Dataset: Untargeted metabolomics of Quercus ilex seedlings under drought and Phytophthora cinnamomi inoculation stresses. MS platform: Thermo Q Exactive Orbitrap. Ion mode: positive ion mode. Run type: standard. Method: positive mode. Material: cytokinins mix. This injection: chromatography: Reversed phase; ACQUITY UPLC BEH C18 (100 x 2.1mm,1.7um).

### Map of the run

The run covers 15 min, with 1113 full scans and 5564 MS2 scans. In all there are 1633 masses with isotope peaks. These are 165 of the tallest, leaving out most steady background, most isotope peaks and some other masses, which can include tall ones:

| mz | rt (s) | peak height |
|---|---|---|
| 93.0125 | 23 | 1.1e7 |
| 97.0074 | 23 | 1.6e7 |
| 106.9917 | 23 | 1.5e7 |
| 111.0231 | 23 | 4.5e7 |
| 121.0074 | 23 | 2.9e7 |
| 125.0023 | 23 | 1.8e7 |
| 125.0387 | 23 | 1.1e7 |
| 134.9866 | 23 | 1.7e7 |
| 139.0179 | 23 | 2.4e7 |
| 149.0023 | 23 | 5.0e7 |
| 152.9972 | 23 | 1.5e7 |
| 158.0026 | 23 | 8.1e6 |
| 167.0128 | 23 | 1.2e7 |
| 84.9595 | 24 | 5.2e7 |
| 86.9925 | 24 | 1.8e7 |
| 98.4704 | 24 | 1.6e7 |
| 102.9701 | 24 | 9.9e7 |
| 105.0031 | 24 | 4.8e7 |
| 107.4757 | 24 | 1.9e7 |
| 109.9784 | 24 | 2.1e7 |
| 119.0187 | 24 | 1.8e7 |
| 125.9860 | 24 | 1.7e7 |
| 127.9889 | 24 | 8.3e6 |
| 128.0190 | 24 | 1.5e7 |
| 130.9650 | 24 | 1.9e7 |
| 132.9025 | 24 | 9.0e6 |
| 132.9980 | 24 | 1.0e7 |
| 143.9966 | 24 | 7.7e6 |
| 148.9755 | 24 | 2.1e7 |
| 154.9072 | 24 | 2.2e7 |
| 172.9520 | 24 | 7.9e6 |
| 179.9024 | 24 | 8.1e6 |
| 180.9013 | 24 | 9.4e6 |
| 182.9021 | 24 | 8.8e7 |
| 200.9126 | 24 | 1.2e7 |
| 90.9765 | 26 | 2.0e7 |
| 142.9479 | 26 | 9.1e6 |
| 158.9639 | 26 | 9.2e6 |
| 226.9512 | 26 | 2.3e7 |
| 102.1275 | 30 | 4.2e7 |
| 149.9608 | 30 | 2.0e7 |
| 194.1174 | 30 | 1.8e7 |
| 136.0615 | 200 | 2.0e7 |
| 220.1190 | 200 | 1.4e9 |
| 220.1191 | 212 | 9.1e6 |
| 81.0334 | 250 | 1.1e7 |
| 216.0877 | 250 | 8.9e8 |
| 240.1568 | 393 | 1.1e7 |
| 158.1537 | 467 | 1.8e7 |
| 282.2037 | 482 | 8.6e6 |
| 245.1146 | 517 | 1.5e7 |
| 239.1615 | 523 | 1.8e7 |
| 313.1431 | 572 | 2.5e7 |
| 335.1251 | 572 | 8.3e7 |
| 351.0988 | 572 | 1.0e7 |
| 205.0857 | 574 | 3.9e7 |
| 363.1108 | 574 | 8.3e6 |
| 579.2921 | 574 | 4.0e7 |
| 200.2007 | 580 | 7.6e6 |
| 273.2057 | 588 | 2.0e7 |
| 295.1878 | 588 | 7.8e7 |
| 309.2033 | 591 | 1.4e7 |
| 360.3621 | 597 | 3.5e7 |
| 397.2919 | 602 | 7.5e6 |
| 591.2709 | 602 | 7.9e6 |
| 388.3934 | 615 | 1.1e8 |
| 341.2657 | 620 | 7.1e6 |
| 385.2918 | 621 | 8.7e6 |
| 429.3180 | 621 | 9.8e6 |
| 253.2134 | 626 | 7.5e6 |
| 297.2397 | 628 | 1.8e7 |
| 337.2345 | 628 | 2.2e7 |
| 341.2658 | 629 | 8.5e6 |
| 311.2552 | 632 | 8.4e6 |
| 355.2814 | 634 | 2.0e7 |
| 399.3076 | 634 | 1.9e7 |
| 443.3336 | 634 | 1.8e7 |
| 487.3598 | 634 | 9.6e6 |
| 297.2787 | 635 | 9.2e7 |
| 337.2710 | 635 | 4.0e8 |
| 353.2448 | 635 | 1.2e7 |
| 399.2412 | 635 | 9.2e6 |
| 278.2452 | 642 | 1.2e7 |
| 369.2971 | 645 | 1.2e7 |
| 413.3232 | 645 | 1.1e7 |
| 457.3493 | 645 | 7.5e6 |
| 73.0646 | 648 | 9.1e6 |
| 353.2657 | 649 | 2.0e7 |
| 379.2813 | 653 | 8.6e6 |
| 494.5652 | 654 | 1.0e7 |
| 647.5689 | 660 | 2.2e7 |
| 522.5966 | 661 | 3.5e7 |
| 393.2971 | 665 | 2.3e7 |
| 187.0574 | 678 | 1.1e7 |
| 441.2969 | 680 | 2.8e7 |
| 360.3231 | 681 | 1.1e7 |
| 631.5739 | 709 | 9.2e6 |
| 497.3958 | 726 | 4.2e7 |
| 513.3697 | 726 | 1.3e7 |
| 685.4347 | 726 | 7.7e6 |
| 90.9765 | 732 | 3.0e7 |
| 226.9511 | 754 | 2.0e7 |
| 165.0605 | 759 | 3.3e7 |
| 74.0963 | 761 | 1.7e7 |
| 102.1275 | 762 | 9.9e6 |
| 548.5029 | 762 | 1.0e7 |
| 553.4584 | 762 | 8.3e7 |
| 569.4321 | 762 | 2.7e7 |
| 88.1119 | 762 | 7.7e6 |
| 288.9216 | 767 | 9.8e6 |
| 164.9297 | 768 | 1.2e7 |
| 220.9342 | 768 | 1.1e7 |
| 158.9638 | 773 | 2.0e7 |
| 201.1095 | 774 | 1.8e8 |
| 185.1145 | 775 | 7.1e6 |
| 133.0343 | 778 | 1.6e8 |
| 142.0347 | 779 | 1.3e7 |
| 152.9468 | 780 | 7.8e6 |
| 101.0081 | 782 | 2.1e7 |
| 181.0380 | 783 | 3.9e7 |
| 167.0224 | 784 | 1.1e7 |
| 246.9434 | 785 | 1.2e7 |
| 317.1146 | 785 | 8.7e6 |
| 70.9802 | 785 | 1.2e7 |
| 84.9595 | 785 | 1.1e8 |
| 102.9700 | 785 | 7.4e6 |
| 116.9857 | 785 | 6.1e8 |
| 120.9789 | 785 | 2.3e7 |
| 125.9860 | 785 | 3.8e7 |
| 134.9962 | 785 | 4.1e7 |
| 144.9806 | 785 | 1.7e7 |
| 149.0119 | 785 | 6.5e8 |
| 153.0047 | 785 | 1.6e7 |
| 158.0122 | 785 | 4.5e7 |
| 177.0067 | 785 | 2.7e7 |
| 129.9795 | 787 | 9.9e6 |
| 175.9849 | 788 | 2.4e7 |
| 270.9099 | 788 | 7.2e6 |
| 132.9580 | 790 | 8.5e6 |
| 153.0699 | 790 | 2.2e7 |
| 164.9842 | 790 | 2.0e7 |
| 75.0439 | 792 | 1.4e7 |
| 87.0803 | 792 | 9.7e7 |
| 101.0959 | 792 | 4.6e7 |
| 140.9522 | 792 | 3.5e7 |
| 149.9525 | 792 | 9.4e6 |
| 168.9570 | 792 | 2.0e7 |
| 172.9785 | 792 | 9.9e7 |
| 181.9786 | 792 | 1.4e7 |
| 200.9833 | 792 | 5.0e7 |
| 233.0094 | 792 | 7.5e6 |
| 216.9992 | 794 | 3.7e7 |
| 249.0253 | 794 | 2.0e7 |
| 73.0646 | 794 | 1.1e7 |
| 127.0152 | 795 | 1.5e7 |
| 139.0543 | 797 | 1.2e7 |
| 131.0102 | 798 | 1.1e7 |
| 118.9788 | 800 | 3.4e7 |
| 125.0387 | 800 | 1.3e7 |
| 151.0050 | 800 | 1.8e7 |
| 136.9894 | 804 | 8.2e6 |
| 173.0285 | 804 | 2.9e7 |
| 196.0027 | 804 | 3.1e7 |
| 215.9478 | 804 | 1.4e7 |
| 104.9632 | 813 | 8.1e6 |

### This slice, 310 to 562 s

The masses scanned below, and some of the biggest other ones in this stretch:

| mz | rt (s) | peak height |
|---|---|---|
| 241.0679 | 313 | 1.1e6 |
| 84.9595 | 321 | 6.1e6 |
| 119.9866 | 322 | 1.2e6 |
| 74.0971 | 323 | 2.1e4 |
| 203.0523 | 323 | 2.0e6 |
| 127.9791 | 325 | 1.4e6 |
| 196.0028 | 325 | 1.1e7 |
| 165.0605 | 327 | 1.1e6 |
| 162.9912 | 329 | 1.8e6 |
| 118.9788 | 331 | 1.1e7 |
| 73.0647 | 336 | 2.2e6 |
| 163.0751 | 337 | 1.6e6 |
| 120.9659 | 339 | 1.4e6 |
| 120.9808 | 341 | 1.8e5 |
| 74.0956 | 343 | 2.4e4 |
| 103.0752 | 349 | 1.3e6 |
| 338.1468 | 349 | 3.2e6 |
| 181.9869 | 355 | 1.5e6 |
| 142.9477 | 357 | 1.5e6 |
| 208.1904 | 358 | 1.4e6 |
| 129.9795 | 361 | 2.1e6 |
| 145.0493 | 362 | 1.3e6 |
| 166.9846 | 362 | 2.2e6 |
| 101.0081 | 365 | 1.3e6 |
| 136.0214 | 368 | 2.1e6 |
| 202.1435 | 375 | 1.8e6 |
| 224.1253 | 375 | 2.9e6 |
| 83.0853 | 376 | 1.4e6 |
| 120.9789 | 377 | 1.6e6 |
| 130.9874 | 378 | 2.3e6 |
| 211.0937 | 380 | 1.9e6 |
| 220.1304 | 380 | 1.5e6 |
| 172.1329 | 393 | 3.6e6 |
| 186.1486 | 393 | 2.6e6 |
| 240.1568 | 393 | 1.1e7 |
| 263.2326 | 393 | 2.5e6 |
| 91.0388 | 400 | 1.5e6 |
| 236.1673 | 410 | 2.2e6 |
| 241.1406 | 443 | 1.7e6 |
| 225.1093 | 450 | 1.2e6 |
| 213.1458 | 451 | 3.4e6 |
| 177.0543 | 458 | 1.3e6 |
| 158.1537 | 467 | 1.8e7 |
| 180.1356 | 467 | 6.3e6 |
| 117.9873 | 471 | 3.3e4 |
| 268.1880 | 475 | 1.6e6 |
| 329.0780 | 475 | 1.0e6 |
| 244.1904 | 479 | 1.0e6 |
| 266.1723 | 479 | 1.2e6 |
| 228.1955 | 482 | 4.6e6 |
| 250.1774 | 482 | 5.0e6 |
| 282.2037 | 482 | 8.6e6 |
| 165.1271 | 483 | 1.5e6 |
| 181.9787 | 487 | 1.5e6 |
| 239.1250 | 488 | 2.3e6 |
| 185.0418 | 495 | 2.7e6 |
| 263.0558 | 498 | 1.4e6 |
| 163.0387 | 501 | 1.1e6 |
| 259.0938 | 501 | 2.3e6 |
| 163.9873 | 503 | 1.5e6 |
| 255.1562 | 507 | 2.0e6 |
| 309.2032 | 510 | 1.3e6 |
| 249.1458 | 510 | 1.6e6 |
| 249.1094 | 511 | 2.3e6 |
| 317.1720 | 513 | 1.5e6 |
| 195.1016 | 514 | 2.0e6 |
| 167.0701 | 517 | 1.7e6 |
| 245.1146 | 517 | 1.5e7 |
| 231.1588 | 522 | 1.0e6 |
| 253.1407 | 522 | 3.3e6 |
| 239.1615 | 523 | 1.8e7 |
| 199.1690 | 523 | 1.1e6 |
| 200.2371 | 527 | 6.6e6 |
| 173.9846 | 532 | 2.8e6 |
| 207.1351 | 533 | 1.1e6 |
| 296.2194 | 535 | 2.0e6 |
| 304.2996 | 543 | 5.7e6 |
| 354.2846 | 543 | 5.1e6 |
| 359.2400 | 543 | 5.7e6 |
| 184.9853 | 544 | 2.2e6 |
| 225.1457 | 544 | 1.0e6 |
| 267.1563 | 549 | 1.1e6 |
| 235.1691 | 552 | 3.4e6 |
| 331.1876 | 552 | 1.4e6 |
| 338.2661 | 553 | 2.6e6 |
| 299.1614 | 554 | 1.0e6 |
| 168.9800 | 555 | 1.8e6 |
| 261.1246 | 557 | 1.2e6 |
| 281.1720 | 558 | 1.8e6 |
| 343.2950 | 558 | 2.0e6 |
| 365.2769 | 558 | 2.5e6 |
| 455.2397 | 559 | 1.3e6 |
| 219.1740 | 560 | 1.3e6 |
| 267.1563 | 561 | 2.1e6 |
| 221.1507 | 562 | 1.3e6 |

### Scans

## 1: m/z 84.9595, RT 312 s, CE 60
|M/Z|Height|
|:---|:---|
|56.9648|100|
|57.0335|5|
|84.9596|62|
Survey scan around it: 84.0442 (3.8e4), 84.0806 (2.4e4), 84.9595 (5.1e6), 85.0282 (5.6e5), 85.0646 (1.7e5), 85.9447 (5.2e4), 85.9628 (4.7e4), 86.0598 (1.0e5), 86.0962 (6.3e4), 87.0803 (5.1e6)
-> Reads as inorganic or metal-containing ion.

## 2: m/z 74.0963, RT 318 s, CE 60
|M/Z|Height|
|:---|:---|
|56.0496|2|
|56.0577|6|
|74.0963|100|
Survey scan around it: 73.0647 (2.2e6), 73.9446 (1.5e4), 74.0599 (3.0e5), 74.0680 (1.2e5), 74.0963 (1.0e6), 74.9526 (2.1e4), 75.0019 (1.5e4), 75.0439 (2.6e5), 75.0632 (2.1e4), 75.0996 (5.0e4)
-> Ion formula probably C4H12N+. A better scan would help confirm this.

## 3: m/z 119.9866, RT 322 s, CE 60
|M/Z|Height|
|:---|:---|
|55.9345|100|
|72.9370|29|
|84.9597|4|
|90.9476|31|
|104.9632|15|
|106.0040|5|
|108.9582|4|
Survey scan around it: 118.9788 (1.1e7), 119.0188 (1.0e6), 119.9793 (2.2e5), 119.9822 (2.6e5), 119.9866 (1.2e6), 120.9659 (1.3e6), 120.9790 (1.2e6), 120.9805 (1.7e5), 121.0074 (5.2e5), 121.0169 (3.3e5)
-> Reads as inorganic or metal-containing ion.

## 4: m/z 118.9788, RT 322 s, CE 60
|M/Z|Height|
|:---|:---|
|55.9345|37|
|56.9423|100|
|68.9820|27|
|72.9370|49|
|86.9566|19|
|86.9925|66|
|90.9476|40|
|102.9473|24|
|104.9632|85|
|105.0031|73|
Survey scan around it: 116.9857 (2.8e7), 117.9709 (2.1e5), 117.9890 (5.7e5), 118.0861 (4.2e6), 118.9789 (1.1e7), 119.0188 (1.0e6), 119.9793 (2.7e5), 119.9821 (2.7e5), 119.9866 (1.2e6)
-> Reads as inorganic or metal-containing ion.

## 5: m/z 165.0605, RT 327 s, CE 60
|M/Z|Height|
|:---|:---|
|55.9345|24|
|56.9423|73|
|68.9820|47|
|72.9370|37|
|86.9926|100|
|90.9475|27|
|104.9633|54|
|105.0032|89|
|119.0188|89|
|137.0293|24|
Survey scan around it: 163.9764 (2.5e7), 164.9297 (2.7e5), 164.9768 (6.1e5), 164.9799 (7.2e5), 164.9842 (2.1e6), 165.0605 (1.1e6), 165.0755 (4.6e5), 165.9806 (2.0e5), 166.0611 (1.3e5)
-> Likely magnesium adduct ion: MgC4H13O5+. The spectrum may be mixed.

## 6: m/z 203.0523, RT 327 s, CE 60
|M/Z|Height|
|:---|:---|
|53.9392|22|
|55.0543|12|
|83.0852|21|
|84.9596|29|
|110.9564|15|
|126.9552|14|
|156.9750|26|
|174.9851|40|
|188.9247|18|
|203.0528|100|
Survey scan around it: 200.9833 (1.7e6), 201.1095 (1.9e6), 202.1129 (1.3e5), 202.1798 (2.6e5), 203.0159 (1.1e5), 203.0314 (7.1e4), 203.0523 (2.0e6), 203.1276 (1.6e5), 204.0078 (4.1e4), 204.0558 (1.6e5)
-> Reads as inorganic or metal-containing ion. A better scan would help confirm this.

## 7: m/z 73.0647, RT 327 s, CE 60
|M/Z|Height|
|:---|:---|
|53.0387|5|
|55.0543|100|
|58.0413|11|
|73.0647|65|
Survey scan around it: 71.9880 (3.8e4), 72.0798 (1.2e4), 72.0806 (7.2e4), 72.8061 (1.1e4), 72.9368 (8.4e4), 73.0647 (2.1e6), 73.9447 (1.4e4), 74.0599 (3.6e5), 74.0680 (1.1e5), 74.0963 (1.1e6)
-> C4H9O+; most likely C4H8O as [M+H]+. No structure assigned. Class: Organooxygen compounds.
Annotated peaks: 73.0647 precursor | 55.0543 C4H7+
Chance of each structure for C4H8O [M+H]+: Butanone, CCC(C)=O (0.30) | 2-methylpropanal, CC(C)C=O (0.11) | none of these (0.59)

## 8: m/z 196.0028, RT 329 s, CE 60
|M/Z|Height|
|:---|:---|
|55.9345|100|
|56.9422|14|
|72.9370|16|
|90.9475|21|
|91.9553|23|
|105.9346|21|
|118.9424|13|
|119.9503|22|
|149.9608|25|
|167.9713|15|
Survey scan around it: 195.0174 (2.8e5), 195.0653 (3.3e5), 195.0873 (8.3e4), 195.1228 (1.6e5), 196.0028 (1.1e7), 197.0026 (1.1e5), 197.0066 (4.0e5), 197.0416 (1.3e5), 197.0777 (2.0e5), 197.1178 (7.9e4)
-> Reads as inorganic or metal-containing ion.

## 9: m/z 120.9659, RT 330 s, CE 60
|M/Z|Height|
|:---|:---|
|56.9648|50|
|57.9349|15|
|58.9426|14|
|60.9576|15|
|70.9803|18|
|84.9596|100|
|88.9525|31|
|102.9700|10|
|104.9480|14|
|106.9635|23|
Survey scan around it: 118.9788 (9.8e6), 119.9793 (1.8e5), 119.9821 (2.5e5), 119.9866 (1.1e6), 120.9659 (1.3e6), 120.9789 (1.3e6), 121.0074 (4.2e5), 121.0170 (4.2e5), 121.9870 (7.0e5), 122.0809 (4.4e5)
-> Reads as inorganic or metal-containing ion. The spectrum may be mixed.

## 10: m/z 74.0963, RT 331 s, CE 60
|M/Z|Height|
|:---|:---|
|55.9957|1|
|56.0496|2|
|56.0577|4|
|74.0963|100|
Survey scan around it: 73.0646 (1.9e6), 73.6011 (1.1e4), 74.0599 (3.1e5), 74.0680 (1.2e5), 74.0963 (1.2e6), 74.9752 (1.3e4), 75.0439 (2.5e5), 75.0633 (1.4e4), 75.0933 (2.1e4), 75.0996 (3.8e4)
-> Ion formula probably C4H12N+. Possibly formed in the source.

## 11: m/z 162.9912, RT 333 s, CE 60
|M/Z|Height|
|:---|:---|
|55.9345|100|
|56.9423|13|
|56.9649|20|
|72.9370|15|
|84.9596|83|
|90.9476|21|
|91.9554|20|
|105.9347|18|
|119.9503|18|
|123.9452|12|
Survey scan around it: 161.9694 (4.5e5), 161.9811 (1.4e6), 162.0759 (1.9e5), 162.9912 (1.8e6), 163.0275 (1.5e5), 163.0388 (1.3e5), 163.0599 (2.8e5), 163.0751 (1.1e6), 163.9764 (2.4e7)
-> Reads as inorganic or metal-containing ion. The spectrum may be mixed.

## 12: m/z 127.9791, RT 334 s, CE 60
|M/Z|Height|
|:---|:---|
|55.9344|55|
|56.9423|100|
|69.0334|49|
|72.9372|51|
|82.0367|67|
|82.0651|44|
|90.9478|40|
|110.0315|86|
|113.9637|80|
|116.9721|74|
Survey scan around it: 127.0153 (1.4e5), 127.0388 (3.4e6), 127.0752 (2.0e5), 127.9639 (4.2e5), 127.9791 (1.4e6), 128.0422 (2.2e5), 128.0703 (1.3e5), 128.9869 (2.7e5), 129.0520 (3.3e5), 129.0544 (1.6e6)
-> Unknown.

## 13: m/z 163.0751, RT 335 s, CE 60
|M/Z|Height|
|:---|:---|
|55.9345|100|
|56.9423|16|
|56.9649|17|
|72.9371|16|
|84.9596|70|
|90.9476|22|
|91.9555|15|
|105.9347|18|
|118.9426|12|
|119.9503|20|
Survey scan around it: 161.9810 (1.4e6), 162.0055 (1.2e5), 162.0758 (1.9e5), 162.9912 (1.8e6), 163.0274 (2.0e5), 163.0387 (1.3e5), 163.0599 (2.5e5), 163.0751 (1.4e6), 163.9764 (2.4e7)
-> Ion formula C10H11O2+; adduct and structure open. A better scan would help confirm this. Some main peaks are unassigned, so the spectrum may be mixed. The spectrum may be mixed.

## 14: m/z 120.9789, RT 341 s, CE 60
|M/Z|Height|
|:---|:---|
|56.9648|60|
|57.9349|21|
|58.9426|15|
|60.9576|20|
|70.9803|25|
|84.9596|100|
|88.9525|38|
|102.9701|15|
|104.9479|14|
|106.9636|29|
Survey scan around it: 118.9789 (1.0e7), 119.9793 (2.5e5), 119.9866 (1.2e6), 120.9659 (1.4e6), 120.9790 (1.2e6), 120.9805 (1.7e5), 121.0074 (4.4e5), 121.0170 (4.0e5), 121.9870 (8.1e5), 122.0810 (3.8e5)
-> Losses from the precursor: CH4O to 88.9525. The spectrum may be mixed.

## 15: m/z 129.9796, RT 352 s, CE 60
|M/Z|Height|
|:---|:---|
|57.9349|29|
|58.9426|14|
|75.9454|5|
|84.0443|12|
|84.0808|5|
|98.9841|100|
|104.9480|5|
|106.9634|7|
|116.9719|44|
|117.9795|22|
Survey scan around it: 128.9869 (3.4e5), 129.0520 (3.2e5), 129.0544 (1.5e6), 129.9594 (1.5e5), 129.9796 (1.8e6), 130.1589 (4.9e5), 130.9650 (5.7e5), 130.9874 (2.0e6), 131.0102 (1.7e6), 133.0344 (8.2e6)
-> Reads as inorganic or metal-containing ion.

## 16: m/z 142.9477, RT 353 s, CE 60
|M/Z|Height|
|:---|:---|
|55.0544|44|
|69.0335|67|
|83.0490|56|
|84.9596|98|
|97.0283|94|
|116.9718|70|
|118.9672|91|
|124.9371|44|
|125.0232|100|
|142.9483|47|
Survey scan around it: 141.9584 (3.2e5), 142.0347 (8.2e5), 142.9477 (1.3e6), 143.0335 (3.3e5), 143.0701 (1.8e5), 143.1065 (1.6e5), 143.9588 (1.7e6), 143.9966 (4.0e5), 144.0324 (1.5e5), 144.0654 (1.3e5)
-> Losses from the precursor: H2O to 124.9371.

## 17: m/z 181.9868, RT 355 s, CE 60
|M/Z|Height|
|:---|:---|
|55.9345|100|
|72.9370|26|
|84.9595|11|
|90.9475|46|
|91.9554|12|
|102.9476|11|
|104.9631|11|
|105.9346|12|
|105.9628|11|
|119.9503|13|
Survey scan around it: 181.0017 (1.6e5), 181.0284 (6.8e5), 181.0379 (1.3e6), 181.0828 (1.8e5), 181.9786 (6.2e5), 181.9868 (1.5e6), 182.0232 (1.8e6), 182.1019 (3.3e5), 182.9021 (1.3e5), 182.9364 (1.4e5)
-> Reads as inorganic or metal-containing ion. The spectrum may be mixed.

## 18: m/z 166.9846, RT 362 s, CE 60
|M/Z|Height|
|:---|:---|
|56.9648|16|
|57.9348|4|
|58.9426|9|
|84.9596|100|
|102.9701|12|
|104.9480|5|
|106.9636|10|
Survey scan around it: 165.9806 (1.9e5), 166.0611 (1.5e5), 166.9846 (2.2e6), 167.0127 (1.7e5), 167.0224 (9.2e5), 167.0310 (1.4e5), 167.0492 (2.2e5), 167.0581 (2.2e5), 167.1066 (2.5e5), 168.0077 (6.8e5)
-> Reads as inorganic or metal-containing ion.

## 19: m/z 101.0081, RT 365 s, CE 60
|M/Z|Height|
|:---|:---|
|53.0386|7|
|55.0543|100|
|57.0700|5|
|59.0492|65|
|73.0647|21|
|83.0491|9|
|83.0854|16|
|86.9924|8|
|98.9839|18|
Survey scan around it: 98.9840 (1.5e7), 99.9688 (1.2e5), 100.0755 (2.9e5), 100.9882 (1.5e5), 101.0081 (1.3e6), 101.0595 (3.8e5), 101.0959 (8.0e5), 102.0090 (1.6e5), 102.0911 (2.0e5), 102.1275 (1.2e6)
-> Unknown. The spectrum may be mixed.

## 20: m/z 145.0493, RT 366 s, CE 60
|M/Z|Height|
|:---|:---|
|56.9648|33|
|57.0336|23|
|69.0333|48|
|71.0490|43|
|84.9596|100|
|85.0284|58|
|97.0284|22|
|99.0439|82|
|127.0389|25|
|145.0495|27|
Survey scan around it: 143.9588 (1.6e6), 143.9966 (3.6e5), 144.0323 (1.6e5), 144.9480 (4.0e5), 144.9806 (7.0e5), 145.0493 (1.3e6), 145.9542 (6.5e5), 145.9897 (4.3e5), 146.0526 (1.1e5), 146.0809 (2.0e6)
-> Ion formula C6H9O4+; adduct and structure open. This ion alone may not settle the call. The spectrum may be mixed.
Annotated peaks: 145.0495 precursor | 127.0389 C6H7O3+ | 99.0439 C5H7O2+ | 97.0284 C5H5O2+ | 85.0284 C4H5O2+ | 71.0490 C4H7O+ | 69.0333 C4H5O+ | 57.0336 C3H5O+

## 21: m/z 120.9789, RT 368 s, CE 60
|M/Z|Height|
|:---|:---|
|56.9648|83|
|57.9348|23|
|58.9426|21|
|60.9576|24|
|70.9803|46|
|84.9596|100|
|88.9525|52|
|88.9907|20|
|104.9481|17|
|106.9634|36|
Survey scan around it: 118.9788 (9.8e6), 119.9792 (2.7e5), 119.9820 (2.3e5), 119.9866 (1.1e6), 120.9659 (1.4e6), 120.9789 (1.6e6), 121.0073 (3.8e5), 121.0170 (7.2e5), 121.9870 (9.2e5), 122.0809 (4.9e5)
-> Losses from the precursor: CH4O to 88.9525. The spectrum may be mixed.

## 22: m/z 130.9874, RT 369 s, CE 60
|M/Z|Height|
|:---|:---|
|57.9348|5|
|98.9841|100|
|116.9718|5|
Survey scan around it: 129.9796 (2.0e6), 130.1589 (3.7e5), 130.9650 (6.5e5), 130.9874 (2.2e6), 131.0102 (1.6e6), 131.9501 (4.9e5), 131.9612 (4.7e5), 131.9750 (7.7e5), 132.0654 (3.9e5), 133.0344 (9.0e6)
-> Reads as inorganic or metal-containing ion. The spectrum may be mixed.

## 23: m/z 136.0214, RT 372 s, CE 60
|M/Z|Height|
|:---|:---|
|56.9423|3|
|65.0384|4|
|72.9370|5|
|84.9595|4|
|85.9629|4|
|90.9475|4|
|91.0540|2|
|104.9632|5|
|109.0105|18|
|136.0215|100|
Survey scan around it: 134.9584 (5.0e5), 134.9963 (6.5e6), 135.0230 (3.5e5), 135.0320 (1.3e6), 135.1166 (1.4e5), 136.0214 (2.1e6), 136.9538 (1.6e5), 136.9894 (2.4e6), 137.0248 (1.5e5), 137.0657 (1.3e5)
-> Ion formula C7H6NS+; adduct and structure open.

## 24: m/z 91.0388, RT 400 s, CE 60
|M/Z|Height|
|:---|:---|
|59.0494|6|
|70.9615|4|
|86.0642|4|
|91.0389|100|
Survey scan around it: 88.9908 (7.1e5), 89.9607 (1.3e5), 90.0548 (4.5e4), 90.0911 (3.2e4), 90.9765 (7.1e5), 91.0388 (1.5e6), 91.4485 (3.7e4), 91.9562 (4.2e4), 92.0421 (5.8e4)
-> Ion formula C3H7O3+; adduct and structure open.

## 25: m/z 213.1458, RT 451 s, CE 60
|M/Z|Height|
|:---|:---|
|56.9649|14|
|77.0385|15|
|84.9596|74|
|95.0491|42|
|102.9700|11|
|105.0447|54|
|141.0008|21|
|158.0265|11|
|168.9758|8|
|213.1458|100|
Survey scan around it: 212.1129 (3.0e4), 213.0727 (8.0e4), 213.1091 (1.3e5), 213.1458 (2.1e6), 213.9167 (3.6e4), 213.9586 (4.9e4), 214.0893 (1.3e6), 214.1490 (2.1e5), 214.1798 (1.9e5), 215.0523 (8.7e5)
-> No confident match or formula.

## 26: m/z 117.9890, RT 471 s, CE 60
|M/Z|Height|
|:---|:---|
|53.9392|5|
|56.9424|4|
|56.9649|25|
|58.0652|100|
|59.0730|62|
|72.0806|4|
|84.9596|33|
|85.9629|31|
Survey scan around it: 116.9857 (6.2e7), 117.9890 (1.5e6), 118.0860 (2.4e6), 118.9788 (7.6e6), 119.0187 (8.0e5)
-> Reads as inorganic or metal-containing ion. The spectrum may be mixed.

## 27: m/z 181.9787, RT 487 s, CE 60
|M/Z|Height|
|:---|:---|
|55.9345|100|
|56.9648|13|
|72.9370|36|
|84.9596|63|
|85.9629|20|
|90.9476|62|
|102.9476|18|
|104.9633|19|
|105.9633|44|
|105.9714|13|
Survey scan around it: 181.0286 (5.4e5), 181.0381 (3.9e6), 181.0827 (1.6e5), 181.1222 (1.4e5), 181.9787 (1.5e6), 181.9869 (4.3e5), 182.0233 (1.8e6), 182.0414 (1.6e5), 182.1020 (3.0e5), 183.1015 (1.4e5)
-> Reads as inorganic or metal-containing ion. The spectrum may be mixed.

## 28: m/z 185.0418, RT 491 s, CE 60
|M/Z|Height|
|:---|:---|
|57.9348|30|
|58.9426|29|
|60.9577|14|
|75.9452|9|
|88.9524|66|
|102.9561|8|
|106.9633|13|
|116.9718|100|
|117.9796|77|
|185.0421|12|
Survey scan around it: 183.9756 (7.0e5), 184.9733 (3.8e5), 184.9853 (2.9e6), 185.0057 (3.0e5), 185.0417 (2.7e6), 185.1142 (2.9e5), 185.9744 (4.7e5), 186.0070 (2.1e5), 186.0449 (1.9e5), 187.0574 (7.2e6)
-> Reads as inorganic or metal-containing ion. The spectrum may be mixed.

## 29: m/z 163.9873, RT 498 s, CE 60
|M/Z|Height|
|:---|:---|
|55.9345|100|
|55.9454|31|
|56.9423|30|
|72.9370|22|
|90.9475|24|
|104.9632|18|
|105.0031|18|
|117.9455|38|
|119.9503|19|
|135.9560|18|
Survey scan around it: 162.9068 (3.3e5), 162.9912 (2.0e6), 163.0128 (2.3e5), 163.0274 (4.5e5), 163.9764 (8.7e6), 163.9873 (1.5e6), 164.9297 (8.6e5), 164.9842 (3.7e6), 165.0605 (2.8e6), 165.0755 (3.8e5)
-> Reads as inorganic or metal-containing ion. The spectrum may be mixed.

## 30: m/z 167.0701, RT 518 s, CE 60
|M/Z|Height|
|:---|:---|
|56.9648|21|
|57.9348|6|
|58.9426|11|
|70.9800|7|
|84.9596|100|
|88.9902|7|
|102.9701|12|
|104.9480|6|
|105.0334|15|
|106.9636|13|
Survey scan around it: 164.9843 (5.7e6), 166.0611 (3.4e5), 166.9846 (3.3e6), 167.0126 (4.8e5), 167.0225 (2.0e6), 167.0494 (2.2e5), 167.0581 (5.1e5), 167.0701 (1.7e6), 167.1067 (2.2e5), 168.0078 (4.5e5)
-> Ion formula probably C9H11O3+. The call may need more than this one scan. Some main peaks are unassigned, so the spectrum may be mixed. The spectrum may be mixed.

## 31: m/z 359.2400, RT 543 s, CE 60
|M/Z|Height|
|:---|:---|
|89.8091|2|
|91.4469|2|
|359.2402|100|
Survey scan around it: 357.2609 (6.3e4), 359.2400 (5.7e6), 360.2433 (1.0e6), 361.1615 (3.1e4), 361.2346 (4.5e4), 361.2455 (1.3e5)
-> Ion formula C17H36NaO6+; adduct and structure open. This ion alone may not settle the call.

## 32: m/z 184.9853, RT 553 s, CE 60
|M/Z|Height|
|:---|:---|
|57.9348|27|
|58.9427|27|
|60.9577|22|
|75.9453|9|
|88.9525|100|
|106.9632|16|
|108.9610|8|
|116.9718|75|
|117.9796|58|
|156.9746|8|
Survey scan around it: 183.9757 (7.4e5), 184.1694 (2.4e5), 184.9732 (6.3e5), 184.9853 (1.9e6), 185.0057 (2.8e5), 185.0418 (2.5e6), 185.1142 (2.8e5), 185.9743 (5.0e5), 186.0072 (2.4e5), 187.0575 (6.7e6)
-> Reads as inorganic or metal-containing ion. The spectrum may be mixed.

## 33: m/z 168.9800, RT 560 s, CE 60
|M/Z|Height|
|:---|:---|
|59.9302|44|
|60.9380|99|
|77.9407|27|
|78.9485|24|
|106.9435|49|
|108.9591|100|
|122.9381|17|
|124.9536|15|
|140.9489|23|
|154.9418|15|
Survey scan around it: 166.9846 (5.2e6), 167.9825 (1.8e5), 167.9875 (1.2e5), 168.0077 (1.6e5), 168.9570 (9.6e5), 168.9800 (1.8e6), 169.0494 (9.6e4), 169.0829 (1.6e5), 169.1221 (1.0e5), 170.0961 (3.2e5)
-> Reads as inorganic or metal-containing ion. The spectrum may be mixed.

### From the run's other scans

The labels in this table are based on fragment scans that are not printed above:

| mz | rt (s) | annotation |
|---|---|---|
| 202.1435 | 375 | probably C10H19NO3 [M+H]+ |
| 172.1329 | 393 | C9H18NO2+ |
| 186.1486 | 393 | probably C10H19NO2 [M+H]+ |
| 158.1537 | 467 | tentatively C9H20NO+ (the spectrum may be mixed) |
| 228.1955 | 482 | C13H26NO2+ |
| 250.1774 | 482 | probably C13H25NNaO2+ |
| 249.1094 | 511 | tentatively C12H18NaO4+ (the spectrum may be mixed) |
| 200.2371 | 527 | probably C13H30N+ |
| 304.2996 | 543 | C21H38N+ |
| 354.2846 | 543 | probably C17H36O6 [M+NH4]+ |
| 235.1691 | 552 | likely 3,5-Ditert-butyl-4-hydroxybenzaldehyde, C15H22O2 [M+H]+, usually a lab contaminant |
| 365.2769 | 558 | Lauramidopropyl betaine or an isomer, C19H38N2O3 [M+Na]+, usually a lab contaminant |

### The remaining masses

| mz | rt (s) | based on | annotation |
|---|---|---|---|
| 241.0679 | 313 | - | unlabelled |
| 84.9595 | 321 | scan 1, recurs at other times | probably an inorganic or metal-containing ion (perhaps background, or a peak's tail) |
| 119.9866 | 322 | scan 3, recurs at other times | probably an inorganic or metal-containing ion (perhaps background, or a peak's tail) |
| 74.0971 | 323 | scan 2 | tentatively C4H12N+ |
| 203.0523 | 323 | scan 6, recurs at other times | probably an inorganic or metal-containing ion (perhaps background, or a peak's tail) |
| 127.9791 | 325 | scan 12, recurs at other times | unlabelled (perhaps background, or a peak's tail) |
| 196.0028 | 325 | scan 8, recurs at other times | probably an inorganic or metal-containing ion (perhaps background, or a peak's tail) |
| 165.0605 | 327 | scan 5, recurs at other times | probably a magnesium adduct ion (perhaps background, or a peak's tail) |
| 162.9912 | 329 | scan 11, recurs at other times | probably an inorganic or metal-containing ion (perhaps background, or a peak's tail) |
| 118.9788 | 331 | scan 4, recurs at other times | probably an inorganic or metal-containing ion (perhaps background, or a peak's tail) |
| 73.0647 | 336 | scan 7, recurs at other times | probably C4H8O [M+H]+ (perhaps background, or a peak's tail) |
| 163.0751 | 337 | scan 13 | probably C10H11O2+ (the spectrum may be mixed) |
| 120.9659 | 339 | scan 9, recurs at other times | probably an inorganic or metal-containing ion (perhaps background, or a peak's tail) |
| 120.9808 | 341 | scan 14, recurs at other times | unlabelled (perhaps background, or a peak's tail) |
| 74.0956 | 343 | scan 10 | tentatively C4H12N+ |
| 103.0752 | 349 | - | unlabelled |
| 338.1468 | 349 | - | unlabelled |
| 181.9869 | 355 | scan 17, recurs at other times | probably an inorganic or metal-containing ion (perhaps background, or a peak's tail) |
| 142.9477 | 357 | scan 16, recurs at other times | unlabelled (perhaps background, or a peak's tail) |
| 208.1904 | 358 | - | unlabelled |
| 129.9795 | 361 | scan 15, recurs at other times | probably an inorganic or metal-containing ion (perhaps background, or a peak's tail) |
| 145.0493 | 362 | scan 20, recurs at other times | probably C6H9O4+ (the spectrum may be mixed) (perhaps background, or a peak's tail) |
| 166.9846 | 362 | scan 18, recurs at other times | probably an inorganic or metal-containing ion (perhaps background, or a peak's tail) |
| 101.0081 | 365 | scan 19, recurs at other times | unlabelled (perhaps background, or a peak's tail) |
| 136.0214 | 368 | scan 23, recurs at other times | probably C7H6NS+ (perhaps background, or a peak's tail) |
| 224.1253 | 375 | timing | probably [M+Na]+ of the molecule that gives 202.1435 (C10H19NO3) |
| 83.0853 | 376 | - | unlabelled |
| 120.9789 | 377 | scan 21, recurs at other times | unlabelled (perhaps background, or a peak's tail) |
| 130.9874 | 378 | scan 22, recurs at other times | probably an inorganic or metal-containing ion (perhaps background, or a peak's tail) |
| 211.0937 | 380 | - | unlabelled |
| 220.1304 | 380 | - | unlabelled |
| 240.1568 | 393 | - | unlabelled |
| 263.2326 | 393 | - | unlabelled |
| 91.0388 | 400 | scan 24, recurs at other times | probably C3H7O3+ (perhaps background, or a peak's tail) |
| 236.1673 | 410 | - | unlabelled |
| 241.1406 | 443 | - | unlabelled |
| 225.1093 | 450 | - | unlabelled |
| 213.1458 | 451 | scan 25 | unlabelled |
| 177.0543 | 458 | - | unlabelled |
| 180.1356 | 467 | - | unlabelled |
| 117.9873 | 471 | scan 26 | probably an inorganic or metal-containing ion |
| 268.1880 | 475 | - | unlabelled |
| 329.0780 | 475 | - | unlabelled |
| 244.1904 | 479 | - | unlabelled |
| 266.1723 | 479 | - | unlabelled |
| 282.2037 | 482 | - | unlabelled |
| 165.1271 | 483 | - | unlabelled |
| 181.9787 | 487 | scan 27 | probably an inorganic or metal-containing ion |
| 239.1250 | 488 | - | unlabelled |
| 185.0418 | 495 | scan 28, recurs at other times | probably an inorganic or metal-containing ion (perhaps background, or a peak's tail) |
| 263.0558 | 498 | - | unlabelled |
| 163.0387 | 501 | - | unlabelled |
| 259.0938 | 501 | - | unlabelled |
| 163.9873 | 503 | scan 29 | probably an inorganic or metal-containing ion |
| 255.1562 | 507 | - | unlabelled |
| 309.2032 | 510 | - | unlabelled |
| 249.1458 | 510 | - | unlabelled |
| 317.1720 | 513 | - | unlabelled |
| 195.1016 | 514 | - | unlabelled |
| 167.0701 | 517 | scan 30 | tentatively C9H11O3+ (the spectrum may be mixed) |
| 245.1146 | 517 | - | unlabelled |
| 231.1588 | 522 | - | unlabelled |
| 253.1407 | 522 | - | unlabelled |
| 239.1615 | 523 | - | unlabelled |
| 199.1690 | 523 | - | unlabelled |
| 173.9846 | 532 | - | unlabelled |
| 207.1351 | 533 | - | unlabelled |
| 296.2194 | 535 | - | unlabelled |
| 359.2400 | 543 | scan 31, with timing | probably [M+Na]+ of the molecule that gives 354.2846 (C17H36O6) |
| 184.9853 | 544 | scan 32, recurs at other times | probably an inorganic or metal-containing ion (perhaps background, or a peak's tail) |
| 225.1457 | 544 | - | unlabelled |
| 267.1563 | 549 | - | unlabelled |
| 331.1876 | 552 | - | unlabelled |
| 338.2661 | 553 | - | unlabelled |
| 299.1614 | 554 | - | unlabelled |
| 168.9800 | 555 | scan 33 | probably an inorganic or metal-containing ion |
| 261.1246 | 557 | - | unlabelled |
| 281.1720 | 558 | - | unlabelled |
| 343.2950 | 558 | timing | probably [M+H]+ of the molecule that gives 365.2769 (Lauramidopropyl betaine or an isomer), usually a lab contaminant |
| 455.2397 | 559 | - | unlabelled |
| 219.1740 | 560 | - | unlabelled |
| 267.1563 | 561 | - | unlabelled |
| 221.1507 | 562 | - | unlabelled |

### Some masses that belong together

- At 375 s, 2 masses probably come from one molecule, C10H19NO3: 202.1435 [M+H]+ and 224.1253 [M+Na]+.
- At 543 s, 2 masses probably come from one molecule, C17H36O6: 354.2846 [M+NH4]+ and 359.2400 [M+Na]+.
- At 558 s, 2 masses probably come from one molecule, Lauramidopropyl betaine or an isomer (C19H38N2O3), usually a lab contaminant: 365.2769 [M+Na]+ and 343.2950 [M+H]+.